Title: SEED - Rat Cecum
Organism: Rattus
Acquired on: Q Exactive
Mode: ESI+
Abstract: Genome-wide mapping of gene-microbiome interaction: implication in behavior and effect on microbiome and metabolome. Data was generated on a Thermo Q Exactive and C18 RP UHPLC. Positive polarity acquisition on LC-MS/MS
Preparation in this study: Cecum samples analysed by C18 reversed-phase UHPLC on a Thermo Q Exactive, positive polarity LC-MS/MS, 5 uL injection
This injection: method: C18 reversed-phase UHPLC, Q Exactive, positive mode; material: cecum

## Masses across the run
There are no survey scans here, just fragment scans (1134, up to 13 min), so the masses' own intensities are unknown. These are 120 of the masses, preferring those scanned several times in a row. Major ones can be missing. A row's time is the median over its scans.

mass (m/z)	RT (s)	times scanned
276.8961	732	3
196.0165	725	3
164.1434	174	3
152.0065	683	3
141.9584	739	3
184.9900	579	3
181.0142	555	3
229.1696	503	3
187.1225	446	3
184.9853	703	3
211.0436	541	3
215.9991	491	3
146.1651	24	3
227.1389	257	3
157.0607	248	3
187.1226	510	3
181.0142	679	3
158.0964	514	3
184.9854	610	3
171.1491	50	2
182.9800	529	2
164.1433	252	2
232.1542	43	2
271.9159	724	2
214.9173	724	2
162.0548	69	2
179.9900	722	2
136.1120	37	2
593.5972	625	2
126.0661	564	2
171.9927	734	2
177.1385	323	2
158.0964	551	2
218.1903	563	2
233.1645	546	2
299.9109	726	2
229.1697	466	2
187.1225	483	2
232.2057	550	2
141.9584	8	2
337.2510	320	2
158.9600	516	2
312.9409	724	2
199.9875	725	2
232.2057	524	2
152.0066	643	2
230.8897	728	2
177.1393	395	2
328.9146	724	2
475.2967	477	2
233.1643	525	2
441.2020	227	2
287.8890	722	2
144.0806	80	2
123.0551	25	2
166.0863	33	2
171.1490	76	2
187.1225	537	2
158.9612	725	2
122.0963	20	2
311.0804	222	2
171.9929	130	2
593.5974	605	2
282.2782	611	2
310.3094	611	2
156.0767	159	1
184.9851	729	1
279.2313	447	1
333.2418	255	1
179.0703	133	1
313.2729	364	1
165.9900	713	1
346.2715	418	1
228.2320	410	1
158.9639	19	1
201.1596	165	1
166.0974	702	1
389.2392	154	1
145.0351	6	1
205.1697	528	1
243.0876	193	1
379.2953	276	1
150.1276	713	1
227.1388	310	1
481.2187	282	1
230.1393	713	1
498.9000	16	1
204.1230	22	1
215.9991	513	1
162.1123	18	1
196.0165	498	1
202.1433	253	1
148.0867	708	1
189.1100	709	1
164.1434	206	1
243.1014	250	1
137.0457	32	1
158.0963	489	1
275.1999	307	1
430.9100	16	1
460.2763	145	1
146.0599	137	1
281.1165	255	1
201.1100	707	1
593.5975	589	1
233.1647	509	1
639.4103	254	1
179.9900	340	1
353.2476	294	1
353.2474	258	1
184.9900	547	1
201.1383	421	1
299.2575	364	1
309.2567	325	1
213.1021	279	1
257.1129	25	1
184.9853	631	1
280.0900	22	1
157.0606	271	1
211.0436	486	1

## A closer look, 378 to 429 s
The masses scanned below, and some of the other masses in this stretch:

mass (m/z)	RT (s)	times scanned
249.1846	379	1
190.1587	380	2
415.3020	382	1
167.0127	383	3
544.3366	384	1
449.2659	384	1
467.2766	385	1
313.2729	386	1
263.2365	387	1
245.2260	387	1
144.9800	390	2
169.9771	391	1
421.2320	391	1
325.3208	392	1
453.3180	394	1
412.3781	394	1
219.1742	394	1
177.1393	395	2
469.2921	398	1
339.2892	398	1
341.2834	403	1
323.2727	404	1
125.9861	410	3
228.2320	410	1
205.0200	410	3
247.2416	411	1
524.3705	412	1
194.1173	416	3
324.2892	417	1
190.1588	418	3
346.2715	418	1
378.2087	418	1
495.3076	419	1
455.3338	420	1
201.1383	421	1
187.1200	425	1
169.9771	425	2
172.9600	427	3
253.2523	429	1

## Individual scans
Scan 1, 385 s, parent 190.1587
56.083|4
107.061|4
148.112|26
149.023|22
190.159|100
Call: Composition C13H20N+; not identified further. A better scan would help confirm this.

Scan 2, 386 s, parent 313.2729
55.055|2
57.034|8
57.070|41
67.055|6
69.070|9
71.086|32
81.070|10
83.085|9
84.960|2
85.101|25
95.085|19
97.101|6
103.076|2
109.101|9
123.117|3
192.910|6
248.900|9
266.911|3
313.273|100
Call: Probably MG 16:0, C19H38O4, as [M+H-H2O]+. Estimated probability 0.83.
Peak assignments:
55.055 = C4H7+
57.034 = C3H5O+
57.070 = C4H9+
67.055 = C5H7+
69.070 = C5H9+
71.086 = C5H11+
81.070 = C6H9+
83.085 = C6H11+
85.101 = C6H13+
95.085 = C7H11+
97.101 = C7H13+
103.076 = C5H11O2+
109.101 = C8H13+
123.117 = C9H15+ (C10H22O3 lost)
313.273 = C19H37O3+ (precursor)

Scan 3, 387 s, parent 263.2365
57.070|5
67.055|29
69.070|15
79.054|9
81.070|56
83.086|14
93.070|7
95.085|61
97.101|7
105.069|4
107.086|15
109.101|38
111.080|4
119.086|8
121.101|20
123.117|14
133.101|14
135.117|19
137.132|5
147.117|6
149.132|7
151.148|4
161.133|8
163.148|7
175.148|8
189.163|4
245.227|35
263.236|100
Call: Composition C18H31O+; not identified further. Estimated probability 1.00.
Peak assignments:
57.070 = C4H9+
67.055 = C5H7+ (C13H24O lost)
69.070 = C5H9+ (C13H22O lost)
79.054 = C6H7+ (C12H24O lost)
81.070 = C6H9+ (C12H22O lost)
83.086 = C6H11+ (C12H20O lost)
93.070 = C7H9+ (C11H22O lost)
95.085 = C7H11+ (C11H20O lost)
97.101 = C7H13+ (C11H18O lost)
105.069 = C8H9+ (C10H22O lost)
107.086 = C8H11+ (C10H20O lost)
109.101 = C8H13+ (C10H18O lost)
111.080 = C7H11O+ (C11H20 lost)
119.086 = C9H11+ (C9H20O lost)
121.101 = C9H13+ (C9H18O lost)
123.117 = C9H15+ (C9H16O lost)
133.101 = C10H13+ (C8H18O lost)
135.117 = C10H15+ (C8H16O lost)
137.132 = C10H17+ (C8H14O lost)
147.117 = C11H15+ (C7H16O lost)
149.132 = C11H17+ (C7H14O lost)
151.148 = C11H19+ (C7H12O lost)
161.133 = C12H17+ (C6H14O lost)
163.148 = C12H19+ (C6H12O lost)
175.148 = C13H19+ (C5H12O lost)
189.163 = C14H21+ (C4H10O lost)
245.227 = C18H29+ (H2O lost)
263.236 = C18H31O+ (precursor)

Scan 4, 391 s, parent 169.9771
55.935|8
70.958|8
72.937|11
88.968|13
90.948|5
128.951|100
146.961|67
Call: Likely inorganic or metal-containing ion. Estimated probability 0.80.

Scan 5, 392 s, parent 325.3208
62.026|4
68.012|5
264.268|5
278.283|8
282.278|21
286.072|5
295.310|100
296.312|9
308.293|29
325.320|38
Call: Composition C20H41N2O+; not identified further. Estimated probability 0.99.
Peak assignments:
68.012 = C3H2NO+
264.268 = C18H34N+ (C2H7NO lost)
278.283 = C19H36N+ (CH5NO lost)
282.278 = C18H36NO+ (C2H5N lost)
295.310 = C19H39N2+ (CH2O lost)
325.320 = C20H41N2O+ (precursor)

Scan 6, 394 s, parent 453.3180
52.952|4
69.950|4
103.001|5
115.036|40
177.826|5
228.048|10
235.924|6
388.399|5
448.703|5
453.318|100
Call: Ion formula probably C24H46NaO6+. Estimated probability 0.62.
Peak assignments:
115.036 = C3H8NaO3+
453.318 = C24H46NaO6+ (precursor)
Possible structures for C24H46O6 [M+Na]+ (probability):
0.48 Sorbitan stearate, CCCCCCCCCCCCCCCCCC(=O)OCC(O)C1OCC(O)C1O
0.52 other

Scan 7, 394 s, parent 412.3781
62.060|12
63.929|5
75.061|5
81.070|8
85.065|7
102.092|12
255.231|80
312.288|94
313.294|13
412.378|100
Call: Ion C25H50NO3+, likely [M+H]+ of C25H49NO3; structure open. Estimated probability 0.88.
Peak assignments:
62.060 = C2H8NO+
81.070 = C6H9+
85.065 = C5H9O+
102.092 = C5H12NO+
255.231 = C16H31O2+ (C9H19NO lost)
312.288 = C19H38NO2+ (C6H12O lost)
412.378 = C25H50NO3+ (precursor)
Possible structures for C25H49NO3 [M+H]+ (probability):
0.18 CCCCCCCCCCCCCC(=O)OCCN1C(C)(C)CC(O)CC1(C)C (in silico)
0.82 other

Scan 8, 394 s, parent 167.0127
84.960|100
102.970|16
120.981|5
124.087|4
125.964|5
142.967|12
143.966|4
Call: Likely inorganic or metal-containing ion. Estimated probability 0.80.

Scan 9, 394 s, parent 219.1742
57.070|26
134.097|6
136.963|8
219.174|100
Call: Composition C15H23O+; not identified further. Estimated probability 0.98.
Peak assignments:
57.070 = C4H9+ (C11H14O lost)
219.174 = C15H23O+ (precursor)

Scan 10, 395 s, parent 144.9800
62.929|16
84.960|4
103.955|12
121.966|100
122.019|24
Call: Likely inorganic or metal-containing ion. Estimated probability 0.80.

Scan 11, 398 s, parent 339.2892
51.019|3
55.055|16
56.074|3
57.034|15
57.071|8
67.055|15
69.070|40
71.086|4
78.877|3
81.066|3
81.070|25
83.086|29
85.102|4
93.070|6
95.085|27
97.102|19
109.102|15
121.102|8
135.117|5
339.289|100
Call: Ion C21H39O3+, likely [M+H-H2O]+ of C21H40O4; structure open. Estimated probability 0.95. Likely class: Glycerolipids.
Peak assignments:
55.055 = C4H7+
57.034 = C3H5O+
57.071 = C4H9+
67.055 = C5H7+
69.070 = C5H9+
71.086 = C5H11+
81.070 = C6H9+
83.086 = C6H11+
85.102 = C6H13+
93.070 = C7H9+
95.085 = C7H11+
97.102 = C7H13+
109.102 = C8H13+
121.102 = C9H13+
135.117 = C10H15+
339.289 = C21H39O3+ (precursor)

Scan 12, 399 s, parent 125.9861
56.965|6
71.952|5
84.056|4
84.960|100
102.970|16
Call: Probably not a sample metabolite as such: calcium adduct ion, CaC3H4NO2+. Estimated probability 0.65.

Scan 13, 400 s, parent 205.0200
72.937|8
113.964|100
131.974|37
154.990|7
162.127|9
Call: Likely inorganic or metal-containing ion. Estimated probability 0.80.

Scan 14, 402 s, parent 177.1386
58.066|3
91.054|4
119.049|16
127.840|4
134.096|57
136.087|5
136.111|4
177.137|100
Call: Ion C11H17N2+, likely [M+H]+ of C11H16N2; structure open. Estimated probability 0.88.
Peak assignments:
58.066 = C3H8N+ (C8H9N lost)
91.054 = C7H7+ (C4H10N2 lost)
134.096 = C9H12N+ (C2H5N lost)
177.137 = C11H17N2+ (precursor)
Possible structures for C11H16N2 [M+H]+ (probability):
0.20 1-(3-Methylphenyl)piperazine, Cc1cccc(N2CCNCC2)c1
0.05 1-(4-methylphenyl)piperazine, Cc1ccc(N2CCNCC2)cc1
0.03 Ortho-Methylphenylpiperazine, Cc1ccccc1N1CCNCC1
0.03 1-methyl-3-phenylpiperazine, CN1CCNC(c2ccccc2)C1
0.69 other

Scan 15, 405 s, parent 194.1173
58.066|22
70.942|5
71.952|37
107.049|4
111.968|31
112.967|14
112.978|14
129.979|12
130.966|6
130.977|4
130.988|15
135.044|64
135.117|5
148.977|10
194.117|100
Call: Ion C11H16NO2+, likely [M]+ of C11H16NO2; structure open.

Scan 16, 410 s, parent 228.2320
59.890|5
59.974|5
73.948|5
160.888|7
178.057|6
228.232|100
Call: Ion formula probably C14H30NO+. A better scan would help confirm this.

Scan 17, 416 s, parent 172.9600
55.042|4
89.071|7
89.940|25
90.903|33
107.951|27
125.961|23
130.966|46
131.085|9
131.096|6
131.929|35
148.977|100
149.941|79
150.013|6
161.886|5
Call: Likely inorganic or metal-containing ion. Estimated probability 0.80.

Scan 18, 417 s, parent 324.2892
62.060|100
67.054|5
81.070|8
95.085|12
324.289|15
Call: Lipid NAE 18:2 (C20H37NO2, [M+H]+); chains and positions are not fixed. Estimated probability 0.98.
Peak assignments:
62.060 = C2H8NO+
67.054 = C5H7+
81.070 = C6H9+
95.085 = C7H11+
324.289 = C20H38NO2+ (precursor)

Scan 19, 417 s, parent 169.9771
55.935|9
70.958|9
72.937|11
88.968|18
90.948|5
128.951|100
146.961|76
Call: Likely inorganic or metal-containing ion. Estimated probability 0.80.

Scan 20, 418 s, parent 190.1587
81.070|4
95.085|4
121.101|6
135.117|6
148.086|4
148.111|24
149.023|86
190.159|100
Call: Composition C13H20N+; not identified further. A better scan would help confirm this.

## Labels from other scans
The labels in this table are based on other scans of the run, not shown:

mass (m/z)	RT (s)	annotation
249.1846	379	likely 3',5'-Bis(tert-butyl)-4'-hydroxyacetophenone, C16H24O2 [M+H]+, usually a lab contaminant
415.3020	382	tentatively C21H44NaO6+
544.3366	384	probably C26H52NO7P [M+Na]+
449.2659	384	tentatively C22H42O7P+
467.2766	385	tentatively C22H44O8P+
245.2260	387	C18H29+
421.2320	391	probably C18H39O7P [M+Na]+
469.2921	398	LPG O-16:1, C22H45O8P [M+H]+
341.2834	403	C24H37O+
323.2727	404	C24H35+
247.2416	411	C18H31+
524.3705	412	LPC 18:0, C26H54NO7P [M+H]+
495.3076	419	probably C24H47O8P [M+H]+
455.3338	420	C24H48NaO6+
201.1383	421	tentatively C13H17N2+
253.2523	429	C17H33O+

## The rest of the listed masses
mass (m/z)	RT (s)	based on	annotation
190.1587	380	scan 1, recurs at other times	probably C13H20N+ (perhaps background, or a peak's tail)
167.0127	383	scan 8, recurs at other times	probably an inorganic or metal-containing ion (perhaps background, or a peak's tail)
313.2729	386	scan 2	likely MG 16:0, C19H38O4 [M+H-H2O]+
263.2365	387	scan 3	C18H31O+
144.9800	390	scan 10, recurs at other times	probably an inorganic or metal-containing ion (perhaps background, or a peak's tail)
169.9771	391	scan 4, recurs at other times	probably an inorganic or metal-containing ion (perhaps background, or a peak's tail)
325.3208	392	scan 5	C20H41N2O+
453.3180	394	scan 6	tentatively C24H46NaO6+
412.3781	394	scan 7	probably C25H49NO3 [M+H]+
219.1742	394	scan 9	C15H23O+
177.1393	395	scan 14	probably C11H16N2 [M+H]+
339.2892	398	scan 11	probably C21H40O4 [M+H-H2O]+
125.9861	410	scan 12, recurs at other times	probably a calcium adduct ion (perhaps background, or a peak's tail)
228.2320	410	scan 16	tentatively C14H30NO+
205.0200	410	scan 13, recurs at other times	probably an inorganic or metal-containing ion (perhaps background, or a peak's tail)
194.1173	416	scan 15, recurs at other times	probably C11H16NO2 [M]+ (perhaps background, or a peak's tail)
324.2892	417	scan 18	NAE 18:2, C20H37NO2 [M+H]+
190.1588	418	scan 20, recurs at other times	probably C13H20N+ (perhaps background, or a peak's tail)
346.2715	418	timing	probably [M+Na]+ of the molecule that gives 324.2892 (NAE 18:2)
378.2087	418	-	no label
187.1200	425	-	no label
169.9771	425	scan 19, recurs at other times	probably an inorganic or metal-containing ion (perhaps background, or a peak's tail)
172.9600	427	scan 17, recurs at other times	probably an inorganic or metal-containing ion (perhaps background, or a peak's tail)

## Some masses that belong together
- At 417 s, 2 masses probably come from one molecule, NAE 18:2 (C20H37NO2): 324.2892 [M+H]+ and 346.2715 [M+Na]+.